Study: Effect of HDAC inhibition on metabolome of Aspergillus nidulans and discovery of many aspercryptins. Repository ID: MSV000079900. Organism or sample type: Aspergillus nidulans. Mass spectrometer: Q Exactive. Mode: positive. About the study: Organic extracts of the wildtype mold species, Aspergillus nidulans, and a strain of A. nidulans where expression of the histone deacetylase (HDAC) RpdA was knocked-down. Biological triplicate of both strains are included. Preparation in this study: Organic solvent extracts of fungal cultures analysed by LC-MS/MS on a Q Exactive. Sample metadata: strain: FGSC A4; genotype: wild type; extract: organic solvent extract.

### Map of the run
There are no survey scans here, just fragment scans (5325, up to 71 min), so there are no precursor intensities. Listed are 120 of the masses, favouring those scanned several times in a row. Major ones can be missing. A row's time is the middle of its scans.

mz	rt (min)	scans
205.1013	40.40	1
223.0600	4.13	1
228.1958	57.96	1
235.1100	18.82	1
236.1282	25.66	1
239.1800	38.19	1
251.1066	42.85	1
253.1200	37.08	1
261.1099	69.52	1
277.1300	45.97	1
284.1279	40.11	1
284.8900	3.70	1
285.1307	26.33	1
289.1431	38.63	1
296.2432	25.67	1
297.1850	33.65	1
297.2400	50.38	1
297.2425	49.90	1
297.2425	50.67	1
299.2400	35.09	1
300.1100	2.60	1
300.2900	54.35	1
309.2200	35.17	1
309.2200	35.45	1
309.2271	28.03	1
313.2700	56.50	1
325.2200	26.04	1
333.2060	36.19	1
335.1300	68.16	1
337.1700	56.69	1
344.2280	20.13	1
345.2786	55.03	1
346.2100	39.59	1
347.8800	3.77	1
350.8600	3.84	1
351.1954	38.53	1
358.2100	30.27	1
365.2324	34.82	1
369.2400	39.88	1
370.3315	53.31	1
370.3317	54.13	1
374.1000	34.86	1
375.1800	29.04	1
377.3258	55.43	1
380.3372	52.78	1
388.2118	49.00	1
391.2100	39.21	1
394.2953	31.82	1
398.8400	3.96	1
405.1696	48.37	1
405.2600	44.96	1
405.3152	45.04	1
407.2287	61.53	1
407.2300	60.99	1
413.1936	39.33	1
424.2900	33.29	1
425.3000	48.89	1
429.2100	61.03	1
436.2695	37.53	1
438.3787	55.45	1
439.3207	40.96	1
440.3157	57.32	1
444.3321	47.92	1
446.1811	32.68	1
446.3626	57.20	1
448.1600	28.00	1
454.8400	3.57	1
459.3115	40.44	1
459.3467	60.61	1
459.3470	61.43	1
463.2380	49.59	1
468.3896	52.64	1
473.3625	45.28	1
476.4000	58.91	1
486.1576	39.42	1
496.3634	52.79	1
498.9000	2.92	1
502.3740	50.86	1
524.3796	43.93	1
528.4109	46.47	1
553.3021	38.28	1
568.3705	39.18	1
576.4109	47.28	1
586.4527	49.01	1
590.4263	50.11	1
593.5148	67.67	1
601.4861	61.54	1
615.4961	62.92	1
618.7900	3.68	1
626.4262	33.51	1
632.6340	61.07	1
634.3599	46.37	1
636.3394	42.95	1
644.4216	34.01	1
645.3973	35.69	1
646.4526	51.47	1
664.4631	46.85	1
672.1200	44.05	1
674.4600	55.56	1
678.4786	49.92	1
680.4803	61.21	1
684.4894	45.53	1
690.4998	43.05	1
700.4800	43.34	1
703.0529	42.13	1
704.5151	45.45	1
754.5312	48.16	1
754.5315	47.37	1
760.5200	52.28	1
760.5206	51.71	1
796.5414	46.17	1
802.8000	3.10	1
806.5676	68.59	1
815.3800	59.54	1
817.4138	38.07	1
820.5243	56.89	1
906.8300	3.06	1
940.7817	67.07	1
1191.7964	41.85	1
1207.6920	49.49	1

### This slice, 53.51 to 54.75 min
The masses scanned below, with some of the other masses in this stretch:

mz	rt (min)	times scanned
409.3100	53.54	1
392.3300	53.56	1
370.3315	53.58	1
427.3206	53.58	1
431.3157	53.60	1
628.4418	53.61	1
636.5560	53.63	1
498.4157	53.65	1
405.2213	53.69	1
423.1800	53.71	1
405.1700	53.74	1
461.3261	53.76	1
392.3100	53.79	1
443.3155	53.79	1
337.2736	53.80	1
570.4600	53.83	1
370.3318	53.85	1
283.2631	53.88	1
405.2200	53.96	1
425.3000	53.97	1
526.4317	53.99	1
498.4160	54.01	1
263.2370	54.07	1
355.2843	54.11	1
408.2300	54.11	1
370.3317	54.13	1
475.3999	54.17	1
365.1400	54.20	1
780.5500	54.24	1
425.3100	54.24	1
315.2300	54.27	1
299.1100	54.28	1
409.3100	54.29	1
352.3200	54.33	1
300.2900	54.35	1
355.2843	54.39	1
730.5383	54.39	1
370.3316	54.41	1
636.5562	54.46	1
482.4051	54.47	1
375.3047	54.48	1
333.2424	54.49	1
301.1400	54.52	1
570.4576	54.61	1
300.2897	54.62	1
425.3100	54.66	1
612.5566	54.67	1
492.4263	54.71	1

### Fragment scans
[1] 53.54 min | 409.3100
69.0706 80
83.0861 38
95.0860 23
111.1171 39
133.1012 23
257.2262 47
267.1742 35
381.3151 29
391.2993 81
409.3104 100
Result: The ion is C28H41O2+. (p = 1.00).
Assigned peaks:
69.0706 C5H9+
83.0861 C6H11+
95.0860 C7H11+
111.1171 C8H15+
133.1012 C10H13+
257.2262 C19H29+
267.1742 C19H23O+
381.3151 C27H41O+ (loss of CO)
391.2993 C28H39O+ (loss of H2O)
409.3104 C28H41O2+ (precursor)

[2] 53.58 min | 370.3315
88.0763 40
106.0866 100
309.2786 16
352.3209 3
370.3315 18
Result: [M+H]+ of C22H43NO3. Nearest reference: FA 18:1 amide of diethanolamine; the fit is partial.
Assigned peaks:
88.0763 C4H10NO+
106.0866 C4H12NO2+
309.2786 C20H37O2+ (loss of C2H7NO)
352.3209 C22H42NO2+ (loss of H2O)
370.3315 C22H44NO3+ (precursor)

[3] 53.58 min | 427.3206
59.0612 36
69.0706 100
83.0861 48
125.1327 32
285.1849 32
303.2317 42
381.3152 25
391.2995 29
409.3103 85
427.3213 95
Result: The ion is C28H43O3+. (p = 1.00).
Assigned peaks:
69.0706 C5H9+
83.0861 C6H11+
125.1327 C9H17+
285.1849 C19H25O2+
303.2317 C20H31O2+
381.3152 C27H41O+ (loss of CH2O2)
391.2995 C28H39O+ (loss of 2 H2O)
409.3103 C28H41O2+ (loss of H2O)
427.3213 C28H43O3+ (precursor)

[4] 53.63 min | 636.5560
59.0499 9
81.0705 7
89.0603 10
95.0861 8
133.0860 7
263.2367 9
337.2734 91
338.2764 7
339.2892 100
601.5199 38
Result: Fragments are those of a diacylglycerol. Mass fits DG 18:1_18:2, C39H70O5, as [M+NH4]+. Chain lengths come from the fragments; sn-positions and double-bond positions are open.
Assigned peaks:
59.0499 C3H7O+
81.0705 C6H9+
95.0861 C7H11+
263.2367 C18H31O+
337.2734 C21H37O3+
339.2892 C21H39O3+
601.5199 C39H69O4+ (loss of H2O + NH3)

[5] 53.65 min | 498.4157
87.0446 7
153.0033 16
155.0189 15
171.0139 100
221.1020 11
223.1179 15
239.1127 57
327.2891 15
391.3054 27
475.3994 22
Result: Low-mass fragments fit 87.0446 C4H7O2+.

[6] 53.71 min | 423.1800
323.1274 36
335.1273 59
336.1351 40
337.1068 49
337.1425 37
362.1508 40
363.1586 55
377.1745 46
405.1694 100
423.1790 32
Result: Likely formula C25H26O6 ([M+H]+, ion C25H27O6+).

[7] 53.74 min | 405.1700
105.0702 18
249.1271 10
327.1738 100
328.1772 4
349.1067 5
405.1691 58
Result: Best ion formula, uncertain: C25H25O5+. Another ion of the same compound would help confirm this.

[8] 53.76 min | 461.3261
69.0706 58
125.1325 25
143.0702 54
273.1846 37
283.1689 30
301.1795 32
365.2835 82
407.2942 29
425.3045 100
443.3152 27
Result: The ion is C28H45O5+. (p = 0.99).
Assigned peaks:
69.0706 C5H9+
125.1325 C9H17+
143.0702 C7H11O3+
365.2835 C26H37O+
407.2942 C28H39O2+ (loss of 3 H2O)
443.3152 C28H43O4+ (loss of H2O)

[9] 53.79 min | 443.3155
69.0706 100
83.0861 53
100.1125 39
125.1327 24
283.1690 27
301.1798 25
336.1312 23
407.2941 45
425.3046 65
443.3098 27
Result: The ion is C28H43O4+. (p = 1.00).
Assigned peaks:
69.0706 C5H9+
83.0861 C6H11+
125.1327 C9H17+
283.1690 C19H23O2+
301.1798 C19H25O3+
407.2941 C28H39O2+ (loss of 2 H2O)
425.3046 C28H41O3+ (loss of H2O)

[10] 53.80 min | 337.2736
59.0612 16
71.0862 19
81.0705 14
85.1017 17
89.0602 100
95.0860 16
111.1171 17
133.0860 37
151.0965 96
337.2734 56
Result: The ion is C21H37O3+. (p = 0.99).
Assigned peaks:
71.0862 C5H11+
81.0705 C6H9+
85.1017 C6H13+
95.0860 C7H11+
111.1171 C8H15+
337.2734 C21H37O3+ (precursor)

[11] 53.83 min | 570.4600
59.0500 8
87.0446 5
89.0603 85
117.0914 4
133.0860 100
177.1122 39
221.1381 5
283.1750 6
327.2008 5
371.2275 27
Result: Likely formula C29H60O9 ([M+NH4]+, ion C29H64NO9+). (p = 0.94). Class: Organooxygen compounds.
Ranked candidates for C29H60O9 [M+NH4]+:
CCCCCCCCCCCC(C)OCCOCCOCCOCCOCCOCCOCCOCCO: 26%
CCCCCCCCCCCCCOCCOCCOCCOCCOCCOCCOCCOCCO: 14%
CCCCCCCCCCC(CC)OCCOCCOCCOCCOCCOCCOCCOCCO (in silico): 4%
CCCCCCC(CCCCCC)OCCOCCOCCOCCOCCOCCOCCOCCO (in silico): 3%
not listed: 53%
Assigned peaks:
59.0500 C3H7O+
87.0446 C4H7O2+
89.0603 C4H9O2+
117.0914 C6H13O2+
133.0860 C6H13O3+
177.1122 C8H17O4+
221.1381 C10H21O5+
283.1750 C12H27O7+
371.2275 C16H35O9+

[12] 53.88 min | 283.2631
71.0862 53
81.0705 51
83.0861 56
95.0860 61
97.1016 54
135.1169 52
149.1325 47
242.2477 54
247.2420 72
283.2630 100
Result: The ion is C18H35O2+. (p = 1.00).
Assigned peaks:
71.0862 C5H11+
81.0705 C6H9+
83.0861 C6H11+
95.0860 C7H11+
97.1016 C7H13+
135.1169 C10H15+
149.1325 C11H17+
247.2420 C18H31+ (loss of 2 H2O)
283.2630 C18H35O2+ (precursor)

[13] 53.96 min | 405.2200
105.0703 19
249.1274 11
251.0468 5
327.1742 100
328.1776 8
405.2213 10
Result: Best ion formula, uncertain: C30H29O+. (p = 0.67).
Assigned peaks:
105.0703 C8H9+
249.1274 C18H17O+
327.1742 C24H23O+ (loss of C6H6)
405.2213 C30H29O+ (precursor)

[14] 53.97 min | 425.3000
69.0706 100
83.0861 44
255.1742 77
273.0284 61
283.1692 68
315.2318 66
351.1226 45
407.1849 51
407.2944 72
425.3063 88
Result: Low-mass fragments fit 83.0861 C6H11+, 69.0706 C5H9+.

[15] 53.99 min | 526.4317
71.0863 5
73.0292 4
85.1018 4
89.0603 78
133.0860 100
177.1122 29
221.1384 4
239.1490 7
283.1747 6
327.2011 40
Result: Likely formula C27H56O8 ([M+NH4]+, ion C27H60NO8+). (p = 0.98).
Ranked candidates for C27H56O8 [M+NH4]+:
CCCCCCCCCCCCCOCCOCCOCCOCCOCCOCCOCCO: 19%
CCCCCCCCCCCC(C)OCCOCCOCCOCCOCCOCCOCCO (in silico): 10%
not listed: 71%
Assigned peaks:
71.0863 C5H11+
85.1018 C6H13+
239.1490 C10H23O6+
327.2011 C14H31O8+

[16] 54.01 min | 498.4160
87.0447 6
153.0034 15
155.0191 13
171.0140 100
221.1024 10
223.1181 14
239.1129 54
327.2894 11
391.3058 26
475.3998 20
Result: Low-mass fragments fit 87.0447 C4H7O2+.

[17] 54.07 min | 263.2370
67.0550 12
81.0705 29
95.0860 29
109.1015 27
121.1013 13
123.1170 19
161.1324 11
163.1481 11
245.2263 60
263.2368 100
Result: The ion is C18H31O+. Possibly formed in the source. (p = 1.00).
Assigned peaks:
67.0550 C5H7+
81.0705 C6H9+
95.0860 C7H11+
109.1015 C8H13+
121.1013 C9H13+
123.1170 C9H15+
161.1324 C12H17+
163.1481 C12H19+
245.2263 C18H29+ (loss of H2O)
263.2368 C18H31O+ (precursor)

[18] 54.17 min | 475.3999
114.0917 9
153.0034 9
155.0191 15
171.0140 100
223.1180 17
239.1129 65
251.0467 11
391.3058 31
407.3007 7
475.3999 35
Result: Low-mass fragments fit 114.0917 C6H12NO+.

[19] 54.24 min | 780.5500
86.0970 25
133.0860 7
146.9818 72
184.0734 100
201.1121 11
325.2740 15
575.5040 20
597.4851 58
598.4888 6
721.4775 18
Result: The ion is C42H80NNaO8P+. (p = 0.99).
Assigned peaks:
86.0970 C5H12N+
146.9818 C2H5NaO4P+
201.1121 C10H17O4+
325.2740 C20H37O3+
721.4775 C39H71NaO8P+ (loss of C3H9N)

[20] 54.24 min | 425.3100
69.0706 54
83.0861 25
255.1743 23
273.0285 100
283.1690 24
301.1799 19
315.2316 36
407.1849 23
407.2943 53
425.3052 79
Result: Low-mass fragments fit 83.0861 C6H11+, 69.0706 C5H9+.

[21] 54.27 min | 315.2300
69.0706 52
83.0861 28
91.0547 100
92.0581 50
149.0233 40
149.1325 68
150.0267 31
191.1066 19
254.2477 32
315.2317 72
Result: Low-mass fragments fit 149.1325 C11H17+, 91.0547 C7H7+, 83.0861 C6H11+, 69.0706 C5H9+. Tentative formulas, best first: C19H32NaO2+ 0.37.

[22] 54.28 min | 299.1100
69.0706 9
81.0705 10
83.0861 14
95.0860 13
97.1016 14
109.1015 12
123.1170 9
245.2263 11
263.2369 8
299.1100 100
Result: [M+Na]+ of C12H20O7; best candidate, uncertain: Triethyl citrate, CCOC(=O)CC(O)(CC(=O)OCC)C(=O)OCC. (p = 0.65).
Ranked candidates for C12H20O7 [M+Na]+:
Triethyl citrate, CCOC(=O)CC(O)(CC(=O)OCC)C(=O)OCC: 65%
not listed: 35%
Assigned peaks:
69.0706 C5H9+
81.0705 C6H9+
83.0861 C6H11+
95.0860 C7H11+
97.1016 C7H13+
109.1015 C8H13+
123.1170 C9H15+
299.1100 C12H20NaO7+ (precursor)

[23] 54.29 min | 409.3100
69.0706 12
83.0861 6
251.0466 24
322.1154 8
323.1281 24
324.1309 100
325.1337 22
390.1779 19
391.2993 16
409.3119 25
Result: Best ion formula, uncertain: C28H41O2+. Much of the strong signal is not assigned to this ion.

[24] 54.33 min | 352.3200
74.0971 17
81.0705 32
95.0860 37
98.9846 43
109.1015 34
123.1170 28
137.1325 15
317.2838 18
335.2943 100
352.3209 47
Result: Tentatively the lipid FA 22:3 (C22H38O2, [M+NH4]+). (p = 0.53).
Assigned peaks:
81.0705 C6H9+
95.0860 C7H11+
109.1015 C8H13+
123.1170 C9H15+
137.1325 C10H17+
317.2838 C22H37O+ (loss of H2O + NH3)
335.2943 C22H39O2+ (loss of NH3)
352.3209 C22H42NO2+ (precursor)

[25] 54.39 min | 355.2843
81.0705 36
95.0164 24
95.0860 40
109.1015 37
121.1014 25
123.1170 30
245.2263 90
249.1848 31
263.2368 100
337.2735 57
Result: C21H38O4, [M+H]+: MG 18:2 or an isomer (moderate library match).
Assigned peaks:
81.0705 C6H9+
95.0860 C7H11+
109.1015 C8H13+
121.1014 C9H13+
123.1170 C9H15+
245.2263 C18H29+
263.2368 C18H31O+ (loss of C3H8O3)
337.2735 C21H37O3+ (loss of H2O)

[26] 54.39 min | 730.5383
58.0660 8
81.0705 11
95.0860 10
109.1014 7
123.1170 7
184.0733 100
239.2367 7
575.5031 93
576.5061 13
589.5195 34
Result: The ion is C40H77NO8P+. (p = 0.93).
Assigned peaks:
58.0660 C3H8N+
81.0705 C6H9+
95.0860 C7H11+
109.1014 C8H13+
123.1170 C9H15+
184.0733 C5H15NO4P+
239.2367 C16H31O+
575.5031 C37H67O4+
589.5195 C38H69O4+

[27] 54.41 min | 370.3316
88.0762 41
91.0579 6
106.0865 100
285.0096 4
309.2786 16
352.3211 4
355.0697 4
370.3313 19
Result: Level 3: C22H43NO3 | [M+H]+ | FA 18:1 amide of diethanolamine or isomer.
Assigned peaks:
88.0762 C4H10NO+
106.0865 C4H12NO2+
309.2786 C20H37O2+ (loss of C2H7NO)
352.3211 C22H42NO2+ (loss of H2O)
370.3313 C22H44NO3+ (precursor)

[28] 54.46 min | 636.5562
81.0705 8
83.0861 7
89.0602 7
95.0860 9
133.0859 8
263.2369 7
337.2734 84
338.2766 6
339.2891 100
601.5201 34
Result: DG 18:1_18:2, C39H70O5, [M+NH4]+; diacylglycerol by its class-specific fragments.
Assigned peaks:
81.0705 C6H9+
83.0861 C6H11+
95.0860 C7H11+
263.2369 C18H31O+
337.2734 C21H37O3+
339.2891 C21H39O3+
601.5201 C39H69O4+ (loss of H2O + NH3)

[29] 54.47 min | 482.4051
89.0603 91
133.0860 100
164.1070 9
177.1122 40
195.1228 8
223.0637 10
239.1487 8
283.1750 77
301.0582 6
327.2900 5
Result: Likely formula C25H52O7 ([M+NH4]+, ion C25H56NO7+). (p = 0.89).
Ranked candidates for C25H52O7 [M+NH4]+:
CCCCCCCCCCCCCOCCOCCOCCOCCOCCOCCO: 28%
CCCCCCCCCCCC(C)OCCOCCOCCOCCOCCOCCO (in silico): 6%
not listed: 66%
Assigned peaks:
164.1070 C10H14NO+
195.1228 C8H19O5+
239.1487 C10H23O6+
283.1750 C12H27O7+

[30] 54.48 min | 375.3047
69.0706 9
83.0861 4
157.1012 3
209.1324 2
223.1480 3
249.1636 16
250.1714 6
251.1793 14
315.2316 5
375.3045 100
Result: The ion is C28H39+. (p = 1.00).
Assigned peaks:
69.0706 C5H9+
83.0861 C6H11+
157.1012 C12H13+
209.1324 C16H17+
223.1480 C17H19+
249.1636 C19H21+
250.1714 C19H22+•
251.1793 C19H23+
375.3045 C28H39+ (precursor)

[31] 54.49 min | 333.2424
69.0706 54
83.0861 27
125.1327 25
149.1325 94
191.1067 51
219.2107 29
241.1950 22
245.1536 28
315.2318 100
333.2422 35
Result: The ion is C21H33O3+. (p = 1.00).
Assigned peaks:
69.0706 C5H9+
83.0861 C6H11+
125.1327 C9H17+
149.1325 C11H17+
191.1067 C12H15O2+
219.2107 C16H27+
241.1950 C18H25+ (loss of C3H8O3)
245.1536 C16H21O2+ (loss of C5H12O)
315.2318 C21H31O2+ (loss of H2O)
333.2422 C21H33O3+ (precursor)

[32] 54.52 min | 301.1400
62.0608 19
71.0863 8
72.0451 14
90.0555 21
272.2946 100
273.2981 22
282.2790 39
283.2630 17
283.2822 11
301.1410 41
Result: Low-mass fragments fit 90.0555 C3H8NO2+, 72.0451 C3H6NO+, 71.0863 C5H11+, 62.0608 C2H8NO+.

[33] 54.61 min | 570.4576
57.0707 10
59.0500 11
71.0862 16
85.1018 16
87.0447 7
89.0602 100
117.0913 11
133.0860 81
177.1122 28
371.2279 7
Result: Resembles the [M+NH4]+ spectrum of Polidocanol (CCCCCCCCCCCCOCCOCCOCCOCCOCCOCCOCCOCCOCCO, m/z 600.4681); the precursor differs by -CH2O. Formula C29H60O9, [M+NH4]+. Treat the relationship as a lead only.
Assigned peaks:
57.0707 C4H9+
59.0500 C3H7O+
71.0862 C5H11+
85.1018 C6H13+
87.0447 C4H7O2+
89.0602 C4H9O2+
117.0913 C6H13O2+
133.0860 C6H13O3+
177.1122 C8H17O4+
371.2279 C16H35O9+

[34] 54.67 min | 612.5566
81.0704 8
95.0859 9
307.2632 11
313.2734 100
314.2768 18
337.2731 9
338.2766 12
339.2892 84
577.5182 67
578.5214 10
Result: DG 16:0_18:1, C37H70O5, [M+NH4]+; diacylglycerol by its class-specific fragments. Chain lengths come from the fragments; sn-positions and double-bond positions are open.
Assigned peaks:
81.0704 C6H9+
95.0859 C7H11+
307.2632 C20H35O2+
339.2892 C21H39O3+

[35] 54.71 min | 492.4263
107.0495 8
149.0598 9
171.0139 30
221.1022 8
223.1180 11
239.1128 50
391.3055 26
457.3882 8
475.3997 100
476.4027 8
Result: Precursor loses NH3 to 475.3997. Low-mass fragments fit 107.0495 C7H7O+.

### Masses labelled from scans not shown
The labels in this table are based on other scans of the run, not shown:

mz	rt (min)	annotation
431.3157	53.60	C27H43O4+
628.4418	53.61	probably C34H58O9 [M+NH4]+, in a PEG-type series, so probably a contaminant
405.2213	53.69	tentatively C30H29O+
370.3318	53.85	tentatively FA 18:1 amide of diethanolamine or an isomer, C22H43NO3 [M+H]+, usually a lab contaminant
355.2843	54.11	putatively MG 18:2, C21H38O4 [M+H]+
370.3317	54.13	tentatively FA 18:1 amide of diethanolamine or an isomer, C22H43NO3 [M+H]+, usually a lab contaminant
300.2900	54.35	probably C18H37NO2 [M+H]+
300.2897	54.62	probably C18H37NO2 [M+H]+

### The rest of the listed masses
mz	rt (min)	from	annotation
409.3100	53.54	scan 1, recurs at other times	C28H41O2+ (perhaps background, or a peak's tail)
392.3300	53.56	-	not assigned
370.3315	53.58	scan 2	tentatively FA 18:1 amide of diethanolamine or an isomer, C22H43NO3 [M+H]+, usually a lab contaminant
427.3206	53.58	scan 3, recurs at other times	C28H43O3+ (perhaps background, or a peak's tail)
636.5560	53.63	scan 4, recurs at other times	DG 18:1_18:2, C39H70O5 [M+NH4]+ (perhaps background, or a peak's tail)
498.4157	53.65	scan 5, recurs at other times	not assigned (perhaps background, or a peak's tail)
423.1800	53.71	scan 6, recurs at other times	probably C25H26O6 [M+H]+ (perhaps background, or a peak's tail)
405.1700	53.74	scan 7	tentatively C25H25O5+
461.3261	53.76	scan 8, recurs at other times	C28H45O5+ (perhaps background, or a peak's tail)
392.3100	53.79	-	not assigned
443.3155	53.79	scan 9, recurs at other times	C28H43O4+ (perhaps background, or a peak's tail)
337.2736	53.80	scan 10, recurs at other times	C21H37O3+ (perhaps background, or a peak's tail)
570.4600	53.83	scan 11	probably C29H60O9 [M+NH4]+
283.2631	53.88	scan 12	C18H35O2+
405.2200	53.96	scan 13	tentatively C30H29O+
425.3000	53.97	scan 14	not assigned
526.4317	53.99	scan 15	probably C27H56O8 [M+NH4]+, in a PEG-type series, so probably a contaminant
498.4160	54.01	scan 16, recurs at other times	not assigned (perhaps background, or a peak's tail)
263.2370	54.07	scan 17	C18H31O+
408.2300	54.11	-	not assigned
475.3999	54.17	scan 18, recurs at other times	not assigned (perhaps background, or a peak's tail)
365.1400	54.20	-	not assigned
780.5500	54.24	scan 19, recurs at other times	C42H80NNaO8P+ (perhaps background, or a peak's tail)
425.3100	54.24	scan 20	not assigned
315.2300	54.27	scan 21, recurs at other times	not assigned (perhaps background, or a peak's tail)
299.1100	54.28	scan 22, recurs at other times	tentatively Triethyl citrate, C12H20O7 [M+Na]+, usually a lab contaminant (perhaps background, or a peak's tail)
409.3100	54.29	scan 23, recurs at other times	tentatively C28H41O2+ (the spectrum may be mixed) (perhaps background, or a peak's tail)
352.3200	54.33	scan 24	tentatively FA 22:3, C22H38O2 [M+NH4]+
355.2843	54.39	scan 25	tentatively MG 18:2 or an isomer, C21H38O4 [M+H]+
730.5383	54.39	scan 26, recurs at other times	C40H77NO8P+ (perhaps background, or a peak's tail)
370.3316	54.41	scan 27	tentatively FA 18:1 amide of diethanolamine or an isomer, C22H43NO3 [M+H]+, usually a lab contaminant
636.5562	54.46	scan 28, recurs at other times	DG 18:1_18:2, C39H70O5 [M+NH4]+ (perhaps background, or a peak's tail)
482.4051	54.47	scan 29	probably C25H52O7 [M+NH4]+, in a PEG-type series, so probably a contaminant
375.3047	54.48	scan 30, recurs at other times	C28H39+ (perhaps background, or a peak's tail)
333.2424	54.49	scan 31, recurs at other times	C21H33O3+ (perhaps background, or a peak's tail)
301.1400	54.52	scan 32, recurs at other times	not assigned (perhaps background, or a peak's tail)
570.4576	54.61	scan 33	probably C29H60O9 [M+NH4]+, in a PEG-type series, so probably a contaminant
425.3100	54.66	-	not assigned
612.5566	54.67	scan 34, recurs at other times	DG 16:0_18:1, C37H70O5 [M+NH4]+ (perhaps background, or a peak's tail)
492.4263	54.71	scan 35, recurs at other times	not assigned (perhaps background, or a peak's tail)